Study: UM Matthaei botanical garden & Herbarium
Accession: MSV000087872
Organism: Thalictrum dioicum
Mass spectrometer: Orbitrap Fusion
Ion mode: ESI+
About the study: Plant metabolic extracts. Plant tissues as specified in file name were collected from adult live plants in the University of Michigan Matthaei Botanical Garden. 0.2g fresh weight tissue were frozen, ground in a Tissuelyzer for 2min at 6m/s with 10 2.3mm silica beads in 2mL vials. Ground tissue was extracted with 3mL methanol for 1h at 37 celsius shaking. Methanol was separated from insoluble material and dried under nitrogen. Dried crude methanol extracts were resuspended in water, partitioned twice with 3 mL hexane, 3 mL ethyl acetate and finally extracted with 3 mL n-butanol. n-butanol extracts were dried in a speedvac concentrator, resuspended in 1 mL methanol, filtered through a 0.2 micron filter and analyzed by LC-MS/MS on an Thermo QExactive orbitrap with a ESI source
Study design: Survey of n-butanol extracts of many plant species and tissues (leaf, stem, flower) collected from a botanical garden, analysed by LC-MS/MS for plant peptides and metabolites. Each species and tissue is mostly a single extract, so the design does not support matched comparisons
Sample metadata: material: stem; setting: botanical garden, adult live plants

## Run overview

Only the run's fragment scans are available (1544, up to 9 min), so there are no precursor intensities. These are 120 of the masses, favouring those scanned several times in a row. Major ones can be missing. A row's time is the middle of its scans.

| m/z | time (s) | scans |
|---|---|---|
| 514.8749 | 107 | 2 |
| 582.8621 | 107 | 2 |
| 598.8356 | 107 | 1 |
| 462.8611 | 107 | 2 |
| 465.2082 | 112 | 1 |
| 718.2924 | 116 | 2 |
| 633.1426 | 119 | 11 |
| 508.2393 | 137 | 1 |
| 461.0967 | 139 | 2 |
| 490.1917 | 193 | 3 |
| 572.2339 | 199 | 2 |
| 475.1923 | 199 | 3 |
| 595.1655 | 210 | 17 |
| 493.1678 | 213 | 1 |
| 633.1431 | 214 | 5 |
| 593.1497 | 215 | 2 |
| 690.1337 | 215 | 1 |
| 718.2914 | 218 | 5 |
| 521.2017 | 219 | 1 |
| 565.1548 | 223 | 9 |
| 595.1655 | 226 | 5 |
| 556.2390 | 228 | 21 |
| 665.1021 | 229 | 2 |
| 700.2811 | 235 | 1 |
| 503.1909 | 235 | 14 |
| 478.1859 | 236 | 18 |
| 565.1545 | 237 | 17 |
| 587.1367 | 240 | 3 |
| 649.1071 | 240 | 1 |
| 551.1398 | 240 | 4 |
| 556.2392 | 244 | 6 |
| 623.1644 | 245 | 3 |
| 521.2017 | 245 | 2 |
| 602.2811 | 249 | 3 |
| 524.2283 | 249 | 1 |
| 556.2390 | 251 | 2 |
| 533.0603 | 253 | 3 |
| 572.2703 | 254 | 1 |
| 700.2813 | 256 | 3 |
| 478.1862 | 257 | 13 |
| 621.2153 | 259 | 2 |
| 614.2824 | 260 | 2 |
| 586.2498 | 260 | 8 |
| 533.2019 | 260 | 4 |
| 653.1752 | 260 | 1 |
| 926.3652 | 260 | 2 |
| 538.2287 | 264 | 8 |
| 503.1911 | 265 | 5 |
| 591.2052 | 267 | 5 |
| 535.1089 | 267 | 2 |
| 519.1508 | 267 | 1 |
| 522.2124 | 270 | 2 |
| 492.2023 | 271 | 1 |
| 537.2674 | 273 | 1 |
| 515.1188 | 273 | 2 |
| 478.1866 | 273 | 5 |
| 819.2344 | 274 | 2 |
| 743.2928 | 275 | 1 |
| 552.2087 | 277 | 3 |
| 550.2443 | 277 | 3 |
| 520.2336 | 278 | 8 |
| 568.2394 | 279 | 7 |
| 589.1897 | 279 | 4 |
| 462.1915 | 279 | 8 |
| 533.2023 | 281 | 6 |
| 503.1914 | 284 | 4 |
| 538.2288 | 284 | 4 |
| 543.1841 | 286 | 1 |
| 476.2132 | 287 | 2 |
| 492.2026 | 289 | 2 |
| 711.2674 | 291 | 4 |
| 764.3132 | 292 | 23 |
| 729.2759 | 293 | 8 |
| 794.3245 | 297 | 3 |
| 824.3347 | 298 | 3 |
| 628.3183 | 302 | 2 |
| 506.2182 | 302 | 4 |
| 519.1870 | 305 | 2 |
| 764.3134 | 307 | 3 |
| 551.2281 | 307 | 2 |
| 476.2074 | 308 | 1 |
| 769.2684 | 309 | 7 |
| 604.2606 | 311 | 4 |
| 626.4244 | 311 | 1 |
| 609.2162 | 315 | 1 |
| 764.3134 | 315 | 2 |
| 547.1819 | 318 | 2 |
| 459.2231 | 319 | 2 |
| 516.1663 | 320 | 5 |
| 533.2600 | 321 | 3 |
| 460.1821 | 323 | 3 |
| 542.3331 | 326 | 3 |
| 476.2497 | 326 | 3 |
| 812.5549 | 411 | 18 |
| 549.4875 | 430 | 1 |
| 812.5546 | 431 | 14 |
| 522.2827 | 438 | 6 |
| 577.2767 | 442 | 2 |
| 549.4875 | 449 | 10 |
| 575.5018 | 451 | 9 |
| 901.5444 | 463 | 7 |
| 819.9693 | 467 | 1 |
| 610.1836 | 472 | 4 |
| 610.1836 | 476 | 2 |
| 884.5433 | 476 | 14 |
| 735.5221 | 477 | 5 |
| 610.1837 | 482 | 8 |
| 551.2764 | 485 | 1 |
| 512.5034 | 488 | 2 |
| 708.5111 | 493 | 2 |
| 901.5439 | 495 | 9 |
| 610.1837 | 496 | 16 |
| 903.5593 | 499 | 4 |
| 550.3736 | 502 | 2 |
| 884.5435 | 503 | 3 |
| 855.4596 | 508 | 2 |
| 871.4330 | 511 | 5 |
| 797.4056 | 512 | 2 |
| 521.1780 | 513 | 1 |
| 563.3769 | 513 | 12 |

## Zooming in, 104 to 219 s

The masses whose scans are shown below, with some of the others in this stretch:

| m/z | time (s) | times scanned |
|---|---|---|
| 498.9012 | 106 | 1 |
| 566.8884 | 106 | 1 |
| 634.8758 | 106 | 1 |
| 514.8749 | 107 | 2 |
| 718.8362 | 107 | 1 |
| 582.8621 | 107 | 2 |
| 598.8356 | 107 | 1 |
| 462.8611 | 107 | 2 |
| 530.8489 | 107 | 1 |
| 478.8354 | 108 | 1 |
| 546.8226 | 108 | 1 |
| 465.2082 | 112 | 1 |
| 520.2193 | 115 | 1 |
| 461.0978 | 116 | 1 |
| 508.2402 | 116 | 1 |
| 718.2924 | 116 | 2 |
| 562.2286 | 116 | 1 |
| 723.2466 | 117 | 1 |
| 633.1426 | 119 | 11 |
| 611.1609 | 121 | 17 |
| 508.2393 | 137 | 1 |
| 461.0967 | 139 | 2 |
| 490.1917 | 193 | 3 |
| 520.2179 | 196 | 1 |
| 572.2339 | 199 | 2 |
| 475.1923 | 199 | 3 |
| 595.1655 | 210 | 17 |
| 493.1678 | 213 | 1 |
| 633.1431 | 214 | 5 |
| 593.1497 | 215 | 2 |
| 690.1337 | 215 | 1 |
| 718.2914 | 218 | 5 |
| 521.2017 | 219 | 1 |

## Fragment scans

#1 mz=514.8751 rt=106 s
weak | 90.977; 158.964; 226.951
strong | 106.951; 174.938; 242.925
Likely inorganic or metal-containing ion.

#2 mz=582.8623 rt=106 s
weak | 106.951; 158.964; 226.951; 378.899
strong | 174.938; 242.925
Likely inorganic or metal-containing ion.

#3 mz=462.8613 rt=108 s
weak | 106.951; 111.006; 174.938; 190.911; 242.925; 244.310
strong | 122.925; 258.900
Likely inorganic or metal-containing ion.

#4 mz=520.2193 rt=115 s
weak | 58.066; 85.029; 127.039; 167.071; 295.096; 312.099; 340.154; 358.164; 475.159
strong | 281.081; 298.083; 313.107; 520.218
The ion is C26H34NO10+.
Peaks: 58.066 C3H8N+; 85.029 C4H5O2+; 127.039 C6H7O3+; 167.071 C9H11O3+; 281.081 C17H13O4+; 295.096 C18H15O4+; 298.083 C17H14O5+•; 313.107 C18H17O5+; 340.154 C20H22NO4+; 475.159 C24H27O10+ loss of C2H7N; 520.218 C26H34NO10+ precursor

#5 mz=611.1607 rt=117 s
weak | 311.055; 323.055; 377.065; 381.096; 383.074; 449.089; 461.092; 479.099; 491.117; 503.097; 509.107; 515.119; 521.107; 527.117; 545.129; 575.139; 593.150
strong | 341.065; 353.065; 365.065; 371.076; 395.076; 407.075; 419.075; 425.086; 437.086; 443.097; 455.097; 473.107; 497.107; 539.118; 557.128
The ion is C27H31O16+.
Peaks: 311.055 C17H11O6+; 323.055 C18H11O6+; 341.065 C18H13O7+; 353.065 C19H13O7+; 371.076 C19H15O8+; 381.096 C21H17O7+; 443.097 C22H19O10+; 461.092 C18H21O14+; 473.107 C23H21O11+; 479.099 C25H19O10+; 497.107 C25H21O11+; 509.107 C26H21O11+; 515.119 C25H23O12+; 521.107 C27H21O11+; 527.117 C26H23O12+; 539.118 C27H23O12+; 545.129 C26H25O13+; 557.128 C27H25O13+ loss of 3 H2O; 575.139 C27H27O14+ loss of 2 H2O; 593.150 C27H29O15+ loss of H2O

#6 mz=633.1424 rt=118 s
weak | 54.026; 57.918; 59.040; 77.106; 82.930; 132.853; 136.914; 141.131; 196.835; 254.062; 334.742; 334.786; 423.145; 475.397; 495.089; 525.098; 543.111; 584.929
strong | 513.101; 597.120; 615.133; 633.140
[M+Na]+ of C27H30O16; probably kaempferol 3,7-di-O-glucoside, O=c1c(OC2OC(CO)C(O)C(O)C2O)c(-c2ccc(O)cc2)oc2cc(OC3OC(CO)C(O)C(O)C3O)cc(O)c12 or a near isomer. A better scan would help confirm this.
Candidates for C27H30O16 [M+Na]+, with the chance of each: kaempferol 3,7-di-O-glucoside, O=c1c(OC2OC(CO)C(O)C(O)C2O)c(-c2ccc(O)cc2)oc2cc(OC3OC(CO)C(O)C(O)C3O)cc(O)c12: 0.19; Cyanidin-3,5-di-O-glucoside, [O-]c1cc(-c2[o+]c3cc(O)cc(OC4OC(CO)C(O)C(O)C4O)c3cc2OC2OC(CO)C(O)C(O)C2O)ccc1O: 0.09; something else: 0.72
Peaks: 423.145 C24H23O7+; 495.089 C23H20NaO11+; 513.101 C23H22NaO12+; 543.111 C24H24NaO13+ loss of C3H6O3; 615.133 C27H28NaO15+ loss of H2O; 633.140 C27H30NaO16+ precursor

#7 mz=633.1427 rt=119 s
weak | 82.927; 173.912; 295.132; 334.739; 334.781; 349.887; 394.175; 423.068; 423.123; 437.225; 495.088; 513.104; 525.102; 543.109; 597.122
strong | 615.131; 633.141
[M+Na]+ of C27H30O16; a weak lead is Luteolin 6-C-glucoside 8-C-arabinoside, O=c1cc(-c2ccc(O)c(O)c2)oc2c(C3OC(CO)C(O)C(O)C3O)c(O)c(C3OC(CO)C(O)C(O)C3O)c(O)c12 or something close to it.
Candidates for C27H30O16 [M+Na]+, with the chance of each: Luteolin 6-C-glucoside 8-C-arabinoside, O=c1cc(-c2ccc(O)c(O)c2)oc2c(C3OC(CO)C(O)C(O)C3O)c(O)c(C3OC(CO)C(O)C(O)C3O)c(O)c12: 0.50; something else: 0.50
Peaks: 423.068 C20H16NaO9+; 513.104 C25H21O12+; 615.131 C27H28NaO15+ loss of H2O; 633.141 C27H30NaO16+ precursor

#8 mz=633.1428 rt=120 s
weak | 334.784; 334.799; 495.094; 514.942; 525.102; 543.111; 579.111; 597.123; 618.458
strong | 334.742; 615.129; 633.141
The ion is C27H30NaO16+. A better scan would help confirm this.

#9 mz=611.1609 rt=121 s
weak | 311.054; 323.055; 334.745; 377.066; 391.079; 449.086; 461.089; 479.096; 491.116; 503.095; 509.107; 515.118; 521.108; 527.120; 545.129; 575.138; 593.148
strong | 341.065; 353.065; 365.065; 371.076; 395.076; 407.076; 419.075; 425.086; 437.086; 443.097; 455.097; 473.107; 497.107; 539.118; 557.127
The ion is C27H31O16+.
Peaks: 311.054 C17H11O6+; 323.055 C18H11O6+; 341.065 C18H13O7+; 353.065 C19H13O7+; 371.076 C19H15O8+; 443.097 C22H19O10+; 449.086 C24H17O9+; 473.107 C23H21O11+; 497.107 C25H21O11+; 509.107 C26H21O11+; 515.118 C25H23O12+; 521.108 C27H21O11+; 527.120 C26H23O12+; 539.118 C27H23O12+; 545.129 C26H25O13+; 575.138 C27H27O14+ loss of 2 H2O

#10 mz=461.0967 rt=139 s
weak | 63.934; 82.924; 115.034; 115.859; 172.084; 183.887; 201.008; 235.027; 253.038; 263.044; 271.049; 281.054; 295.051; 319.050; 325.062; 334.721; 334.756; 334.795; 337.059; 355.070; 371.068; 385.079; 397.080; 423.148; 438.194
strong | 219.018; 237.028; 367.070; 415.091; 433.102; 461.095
Likely metal adduct ion.

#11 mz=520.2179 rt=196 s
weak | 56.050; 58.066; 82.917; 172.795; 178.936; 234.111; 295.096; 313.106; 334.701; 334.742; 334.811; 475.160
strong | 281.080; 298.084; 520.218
The ion is C26H34NO10+.
Peaks: 56.050 C3H6N+; 58.066 C3H8N+; 281.080 C17H13O4+; 295.096 C18H15O4+; 298.084 C17H14O5+•; 313.106 C18H17O5+; 475.160 C24H27O10+ loss of C2H7N; 520.218 C26H34NO10+ precursor

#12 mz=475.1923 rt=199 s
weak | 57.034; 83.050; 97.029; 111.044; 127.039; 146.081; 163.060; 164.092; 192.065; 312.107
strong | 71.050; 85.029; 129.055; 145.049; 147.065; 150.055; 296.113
Ion C20H31N2O11+, likely [M+NH4]+ of C20H27NO11; structure open.
Peaks: 57.034 C3H5O+; 71.050 C4H7O+; 83.050 C5H7O+; 85.029 C4H5O2+; 97.029 C5H5O2+; 111.044 C6H7O2+; 127.039 C6H7O3+; 129.055 C6H9O3+; 145.049 C6H9O4+; 146.081 C6H12NO3+; 147.065 C6H11O4+; 150.055 C8H8NO2+; 163.060 C6H11O5+; 164.092 C6H14NO4+; 192.065 C10H10NO3+; 296.113 C14H18NO6+

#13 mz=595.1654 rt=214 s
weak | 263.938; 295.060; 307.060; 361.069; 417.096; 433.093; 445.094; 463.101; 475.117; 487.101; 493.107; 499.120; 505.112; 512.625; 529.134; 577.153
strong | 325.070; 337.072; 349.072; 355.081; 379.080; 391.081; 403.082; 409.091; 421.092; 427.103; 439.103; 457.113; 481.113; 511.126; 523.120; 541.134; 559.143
Neutral formula C27H30O15 ([M+H]+); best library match Vicenin 2, SMILES O=c1cc(-c2ccc(O)cc2)oc2c(C3OC(CO)C(O)C(O)C3O)c(O)c(C3OC(CO)C(O)C(O)C3O)c(O)c12. Could also be 5,7-dihydroxy-3-(4-hydroxyphenyl)-6,8-bis[3,4,5-trihydroxy-6-(hydroxymethyl)oxan-2-yl]chromen-4-one (O=c1c(-c2ccc(O)cc2)coc2c(C3OC(CO)C(O)C(O)C3O)c(O)c(C3OC(CO)C(O)C(O)C3O)c(O)c12).
Peaks: 295.060 C17H11O5+; 307.060 C18H11O5+; 325.070 C18H13O6+; 337.072 C19H13O6+; 355.081 C19H15O7+; 427.103 C22H19O9+; 433.093 C24H17O8+; 457.113 C23H21O10+; 481.113 C25H21O10+; 505.112 C27H21O10+; 541.134 C27H25O12+ loss of 3 H2O

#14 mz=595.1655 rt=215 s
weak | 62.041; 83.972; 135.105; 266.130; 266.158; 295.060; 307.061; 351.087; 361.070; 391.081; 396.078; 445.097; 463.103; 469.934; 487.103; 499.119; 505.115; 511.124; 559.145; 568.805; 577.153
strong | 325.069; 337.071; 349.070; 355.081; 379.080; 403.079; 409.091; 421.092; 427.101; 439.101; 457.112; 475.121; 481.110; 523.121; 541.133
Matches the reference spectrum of Vicenin 2. Formula C27H30O15, ion [M+H]+, structure O=c1cc(-c2ccc(O)cc2)oc2c(C3OC(CO)C(O)C(O)C3O)c(O)c(C3OC(CO)C(O)C(O)C3O)c(O)c12. The isomer 5,7-dihydroxy-3-(4-hydroxyphenyl)-6,8-bis[3,4,5-trihydroxy-6-(hydroxymethyl)oxan-2-yl]chromen-4-one (O=c1c(-c2ccc(O)cc2)coc2c(C3OC(CO)C(O)C(O)C3O)c(O)c(C3OC(CO)C(O)C(O)C3O)c(O)c12) fits about as well.
Peaks: 295.060 C17H11O5+; 307.061 C18H11O5+; 337.071 C19H13O6+; 355.081 C19H15O7+; 427.101 C22H19O9+; 445.097 C18H21O13+; 457.112 C23H21O10+; 463.103 C25H19O9+; 505.115 C27H21O10+; 511.124 C26H23O11+; 541.133 C27H25O12+ loss of 3 H2O; 559.145 C27H27O13+ loss of 2 H2O

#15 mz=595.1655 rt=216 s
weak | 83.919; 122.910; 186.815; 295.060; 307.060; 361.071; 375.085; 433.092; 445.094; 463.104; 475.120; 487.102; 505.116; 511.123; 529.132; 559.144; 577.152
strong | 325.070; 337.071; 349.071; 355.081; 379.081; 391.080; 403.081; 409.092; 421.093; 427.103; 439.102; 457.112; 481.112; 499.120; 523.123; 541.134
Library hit: Vicenin 2; C27H30O15; [M+H]+; O=c1cc(-c2ccc(O)cc2)oc2c(C3OC(CO)C(O)C(O)C3O)c(O)c(C3OC(CO)C(O)C(O)C3O)c(O)c12.
Peaks: 295.060 C17H11O5+; 307.060 C18H11O5+; 325.070 C18H13O6+; 337.071 C19H13O6+; 355.081 C19H15O7+; 427.103 C22H19O9+; 433.092 C24H17O8+; 457.112 C23H21O10+; 463.104 C25H19O9+; 481.112 C25H21O10+; 511.123 C26H23O11+; 523.123 C27H23O11+; 541.134 C27H25O12+ loss of 3 H2O; 559.144 C27H27O13+ loss of 2 H2O

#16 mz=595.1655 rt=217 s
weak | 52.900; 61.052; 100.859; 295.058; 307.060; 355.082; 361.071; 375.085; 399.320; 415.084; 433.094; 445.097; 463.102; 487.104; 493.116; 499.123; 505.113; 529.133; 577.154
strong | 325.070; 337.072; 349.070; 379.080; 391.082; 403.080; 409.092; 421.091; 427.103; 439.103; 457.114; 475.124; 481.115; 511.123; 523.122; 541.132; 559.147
[M+H]+ of Vicenin 2 (C27H30O15); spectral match. c1(C2OC(CO)C(O)C(O)C2O)c(O)c(C2OC(CO)C(O)C(O)C2O)c2oc(-c3ccc(O)cc3)cc(=O)c2c1O The spectrum does not separate it from 5,7-dihydroxy-3-(4-hydroxyphenyl)-6,8-bis[3,4,5-trihydroxy-6-(hydroxymethyl)oxan-2-yl]chromen-4-one (O=c1c(-c2ccc(O)cc2)coc2c(C3OC(CO)C(O)C(O)C3O)c(O)c(C3OC(CO)C(O)C(O)C3O)c(O)c12).
Peaks: 307.060 C18H11O5+; 325.070 C18H13O6+; 337.072 C19H13O6+; 355.082 C19H15O7+; 427.103 C22H19O9+; 445.097 C18H21O13+; 457.114 C23H21O10+; 463.102 C25H19O9+; 481.115 C25H21O10+; 499.123 C25H23O11+; 505.113 C27H21O10+; 511.123 C26H23O11+; 559.147 C27H27O13+ loss of 2 H2O

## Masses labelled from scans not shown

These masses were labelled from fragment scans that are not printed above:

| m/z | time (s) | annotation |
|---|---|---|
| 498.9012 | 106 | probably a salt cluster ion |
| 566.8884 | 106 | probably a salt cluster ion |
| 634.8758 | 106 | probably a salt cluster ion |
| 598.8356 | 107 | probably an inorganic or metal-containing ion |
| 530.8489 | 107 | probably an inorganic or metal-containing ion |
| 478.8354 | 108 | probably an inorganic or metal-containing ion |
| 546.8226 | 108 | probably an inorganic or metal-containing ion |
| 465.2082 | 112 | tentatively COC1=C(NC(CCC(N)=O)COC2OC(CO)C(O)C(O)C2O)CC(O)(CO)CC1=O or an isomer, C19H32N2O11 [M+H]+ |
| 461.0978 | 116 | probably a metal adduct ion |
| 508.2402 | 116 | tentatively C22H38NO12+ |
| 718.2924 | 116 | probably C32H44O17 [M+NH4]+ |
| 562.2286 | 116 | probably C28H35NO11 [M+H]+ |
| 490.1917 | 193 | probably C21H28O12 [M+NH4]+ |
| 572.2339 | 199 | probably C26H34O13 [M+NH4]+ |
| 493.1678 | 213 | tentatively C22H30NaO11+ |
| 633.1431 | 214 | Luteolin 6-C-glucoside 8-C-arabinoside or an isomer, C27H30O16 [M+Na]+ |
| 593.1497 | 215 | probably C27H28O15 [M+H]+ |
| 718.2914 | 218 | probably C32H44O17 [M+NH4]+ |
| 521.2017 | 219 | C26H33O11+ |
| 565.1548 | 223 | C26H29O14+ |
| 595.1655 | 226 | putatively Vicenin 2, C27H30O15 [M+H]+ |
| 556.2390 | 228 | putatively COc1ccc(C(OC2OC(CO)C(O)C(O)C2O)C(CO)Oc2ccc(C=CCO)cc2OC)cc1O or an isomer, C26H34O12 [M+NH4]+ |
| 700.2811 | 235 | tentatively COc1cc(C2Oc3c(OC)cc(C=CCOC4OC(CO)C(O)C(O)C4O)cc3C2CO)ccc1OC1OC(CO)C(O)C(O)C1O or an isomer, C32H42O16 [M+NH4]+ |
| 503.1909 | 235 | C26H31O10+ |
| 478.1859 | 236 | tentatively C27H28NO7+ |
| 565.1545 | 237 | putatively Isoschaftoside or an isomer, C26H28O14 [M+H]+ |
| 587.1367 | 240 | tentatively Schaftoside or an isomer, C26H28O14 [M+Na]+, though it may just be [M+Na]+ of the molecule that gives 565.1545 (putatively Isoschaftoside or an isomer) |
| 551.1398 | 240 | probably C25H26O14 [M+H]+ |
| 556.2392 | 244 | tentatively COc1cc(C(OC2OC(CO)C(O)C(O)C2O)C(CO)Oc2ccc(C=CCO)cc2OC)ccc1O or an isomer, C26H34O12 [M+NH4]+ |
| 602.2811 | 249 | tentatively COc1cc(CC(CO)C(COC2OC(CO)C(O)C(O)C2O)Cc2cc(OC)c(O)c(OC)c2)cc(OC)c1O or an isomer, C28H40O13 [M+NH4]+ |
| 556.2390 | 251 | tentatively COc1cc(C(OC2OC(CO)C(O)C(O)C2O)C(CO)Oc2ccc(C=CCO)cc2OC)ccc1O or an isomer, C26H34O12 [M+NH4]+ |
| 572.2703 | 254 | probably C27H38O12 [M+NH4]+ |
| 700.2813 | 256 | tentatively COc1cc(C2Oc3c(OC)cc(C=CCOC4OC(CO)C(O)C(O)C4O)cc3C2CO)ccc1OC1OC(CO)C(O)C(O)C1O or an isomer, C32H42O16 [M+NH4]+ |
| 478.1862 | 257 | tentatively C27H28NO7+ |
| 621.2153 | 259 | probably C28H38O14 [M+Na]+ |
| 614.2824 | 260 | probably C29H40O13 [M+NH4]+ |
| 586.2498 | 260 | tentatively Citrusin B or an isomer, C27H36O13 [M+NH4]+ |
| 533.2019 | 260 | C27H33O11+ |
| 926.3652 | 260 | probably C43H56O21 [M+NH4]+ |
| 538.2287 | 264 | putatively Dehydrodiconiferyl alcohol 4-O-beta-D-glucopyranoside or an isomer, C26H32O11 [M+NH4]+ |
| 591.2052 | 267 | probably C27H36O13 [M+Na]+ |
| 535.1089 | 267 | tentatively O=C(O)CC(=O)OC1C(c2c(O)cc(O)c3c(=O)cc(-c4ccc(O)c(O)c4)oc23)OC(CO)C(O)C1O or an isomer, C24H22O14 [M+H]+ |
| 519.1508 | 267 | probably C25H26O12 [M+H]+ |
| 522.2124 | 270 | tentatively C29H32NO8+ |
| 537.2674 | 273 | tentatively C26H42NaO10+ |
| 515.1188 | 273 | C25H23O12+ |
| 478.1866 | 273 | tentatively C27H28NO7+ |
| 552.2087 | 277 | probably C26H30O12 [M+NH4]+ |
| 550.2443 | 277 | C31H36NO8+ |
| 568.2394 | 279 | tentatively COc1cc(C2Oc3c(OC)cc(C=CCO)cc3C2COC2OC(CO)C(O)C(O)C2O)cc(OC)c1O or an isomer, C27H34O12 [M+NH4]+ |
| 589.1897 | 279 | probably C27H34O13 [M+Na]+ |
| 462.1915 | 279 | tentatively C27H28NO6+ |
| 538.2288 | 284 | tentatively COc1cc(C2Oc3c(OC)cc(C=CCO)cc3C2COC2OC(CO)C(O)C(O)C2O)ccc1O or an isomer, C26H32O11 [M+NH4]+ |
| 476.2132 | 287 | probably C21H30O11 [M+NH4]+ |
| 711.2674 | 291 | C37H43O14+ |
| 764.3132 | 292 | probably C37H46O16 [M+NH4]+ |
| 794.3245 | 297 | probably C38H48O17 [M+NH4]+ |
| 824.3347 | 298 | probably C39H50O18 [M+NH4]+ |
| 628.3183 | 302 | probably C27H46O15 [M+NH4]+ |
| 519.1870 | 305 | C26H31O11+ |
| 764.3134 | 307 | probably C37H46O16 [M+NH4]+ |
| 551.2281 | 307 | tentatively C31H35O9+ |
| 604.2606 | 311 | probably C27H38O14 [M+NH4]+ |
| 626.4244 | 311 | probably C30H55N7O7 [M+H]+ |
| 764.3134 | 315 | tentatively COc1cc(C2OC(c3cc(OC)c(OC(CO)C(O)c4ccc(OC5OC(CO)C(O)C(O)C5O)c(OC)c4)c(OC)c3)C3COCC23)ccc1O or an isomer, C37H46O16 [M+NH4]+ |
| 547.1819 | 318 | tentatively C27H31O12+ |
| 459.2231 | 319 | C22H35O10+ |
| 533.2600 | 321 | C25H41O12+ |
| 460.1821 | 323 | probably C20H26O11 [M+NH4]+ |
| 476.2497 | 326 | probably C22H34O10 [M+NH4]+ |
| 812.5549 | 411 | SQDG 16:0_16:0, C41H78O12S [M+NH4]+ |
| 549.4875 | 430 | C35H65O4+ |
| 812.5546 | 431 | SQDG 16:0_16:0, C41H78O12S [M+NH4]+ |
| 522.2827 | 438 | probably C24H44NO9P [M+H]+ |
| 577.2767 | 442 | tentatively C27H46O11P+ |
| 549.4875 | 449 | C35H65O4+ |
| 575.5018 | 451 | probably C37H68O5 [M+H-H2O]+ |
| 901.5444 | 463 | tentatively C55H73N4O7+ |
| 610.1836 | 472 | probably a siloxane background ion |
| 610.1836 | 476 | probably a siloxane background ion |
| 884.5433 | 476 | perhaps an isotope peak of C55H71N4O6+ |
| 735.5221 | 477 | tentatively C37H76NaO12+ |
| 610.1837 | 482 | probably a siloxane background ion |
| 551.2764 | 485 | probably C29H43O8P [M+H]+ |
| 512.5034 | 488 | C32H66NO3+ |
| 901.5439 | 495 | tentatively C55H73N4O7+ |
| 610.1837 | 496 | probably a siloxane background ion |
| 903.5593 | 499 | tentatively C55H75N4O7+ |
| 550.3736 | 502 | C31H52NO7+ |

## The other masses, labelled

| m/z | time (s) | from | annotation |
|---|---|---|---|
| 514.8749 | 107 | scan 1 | probably an inorganic or metal-containing ion |
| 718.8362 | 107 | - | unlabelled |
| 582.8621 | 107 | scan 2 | probably an inorganic or metal-containing ion |
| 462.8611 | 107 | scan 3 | probably an inorganic or metal-containing ion |
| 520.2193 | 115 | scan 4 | C26H34NO10+ |
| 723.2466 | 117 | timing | probably [M+Na]+ of the molecule that gives 718.2924 (C32H44O17) |
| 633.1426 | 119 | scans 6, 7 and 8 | likely kaempferol 3,7-di-O-glucoside or an isomer, C27H30O16 [M+Na]+ |
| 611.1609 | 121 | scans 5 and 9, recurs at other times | C27H31O16+ (perhaps background, or a peak's tail) |
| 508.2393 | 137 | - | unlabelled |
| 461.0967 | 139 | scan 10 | probably a metal adduct ion |
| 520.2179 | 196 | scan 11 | C26H34NO10+ |
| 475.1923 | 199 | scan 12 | probably C20H27NO11 [M+NH4]+ |
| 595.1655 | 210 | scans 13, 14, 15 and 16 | putatively Vicenin 2 or an isomer, C27H30O15 [M+H]+ |
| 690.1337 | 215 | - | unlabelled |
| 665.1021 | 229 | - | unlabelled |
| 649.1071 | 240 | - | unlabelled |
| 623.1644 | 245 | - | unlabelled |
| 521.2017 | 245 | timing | probably [M+H-H2O]+ of the molecule that gives 556.2392 (C26H34O12) |
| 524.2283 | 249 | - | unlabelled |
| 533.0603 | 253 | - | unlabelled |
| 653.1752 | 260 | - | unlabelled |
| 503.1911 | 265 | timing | probably [M+H-H2O]+ of the molecule that gives 538.2287 (C26H32O11) |
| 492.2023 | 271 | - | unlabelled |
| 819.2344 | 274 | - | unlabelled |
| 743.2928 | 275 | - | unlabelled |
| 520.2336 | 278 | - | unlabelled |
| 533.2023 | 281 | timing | probably [M+H-H2O]+ of the molecule that gives 568.2394 (C27H34O12) |
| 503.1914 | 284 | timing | probably [M+H-H2O]+ of the molecule that gives 538.2288 (C26H32O11) |
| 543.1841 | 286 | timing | probably [M+Na]+ of the molecule that gives 538.2288 (C26H32O11) |
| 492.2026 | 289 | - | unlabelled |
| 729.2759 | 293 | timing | probably [M+H-H2O]+ of the molecule that gives 764.3132 (C37H46O16) |
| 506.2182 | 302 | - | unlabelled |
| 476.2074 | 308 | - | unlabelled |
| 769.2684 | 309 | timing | probably [M+Na]+ of the molecule that gives 764.3134 (C37H46O16) |
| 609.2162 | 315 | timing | probably [M+Na]+ of the molecule that gives 604.2606 (C27H38O14) |
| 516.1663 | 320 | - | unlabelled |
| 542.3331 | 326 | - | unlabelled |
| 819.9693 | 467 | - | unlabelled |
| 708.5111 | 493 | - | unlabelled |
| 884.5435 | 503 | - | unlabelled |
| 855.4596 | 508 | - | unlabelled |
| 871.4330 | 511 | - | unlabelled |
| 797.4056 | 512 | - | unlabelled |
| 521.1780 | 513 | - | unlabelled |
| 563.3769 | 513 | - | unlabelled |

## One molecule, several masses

- At 116 s, 2 masses probably come from one molecule, C32H44O17: 718.2924 [M+NH4]+ and 723.2466 [M+Na]+.
- At 244 s, 2 masses probably come from one molecule, tentatively COc1cc(C(OC2OC(CO)C(O)C(O)C2O)C(CO)Oc2ccc(C=CCO)cc2OC)ccc1O or an isomer (C26H34O12): 556.2392 [M+NH4]+ and 521.2017 [M+H-H2O]+.
- At 264 s, 2 masses probably come from one molecule, putatively Dehydrodiconiferyl alcohol 4-O-beta-D-glucopyranoside or an isomer (C26H32O11): 538.2287 [M+NH4]+ and 503.1911 [M+H-H2O]+.
- At 279 s, 2 masses probably come from one molecule, tentatively COc1cc(C2Oc3c(OC)cc(C=CCO)cc3C2COC2OC(CO)C(O)C(O)C2O)cc(OC)c1O or an isomer (C27H34O12): 568.2394 [M+NH4]+ and 533.2023 [M+H-H2O]+.
- At 284 s, 3 masses probably come from one molecule, tentatively COc1cc(C2Oc3c(OC)cc(C=CCO)cc3C2COC2OC(CO)C(O)C(O)C2O)ccc1O or an isomer (C26H32O11): 538.2288 [M+NH4]+, 543.1841 [M+Na]+ and 503.1914 [M+H-H2O]+.
- At 292 s, 2 masses probably come from one molecule, C37H46O16: 764.3132 [M+NH4]+ and 729.2759 [M+H-H2O]+.
- At 307 s, 2 masses probably come from one molecule, C37H46O16: 764.3134 [M+NH4]+ and 769.2684 [M+Na]+.
- At 311 s, 2 masses probably come from one molecule, C27H38O14: 604.2606 [M+NH4]+ and 609.2162 [M+Na]+.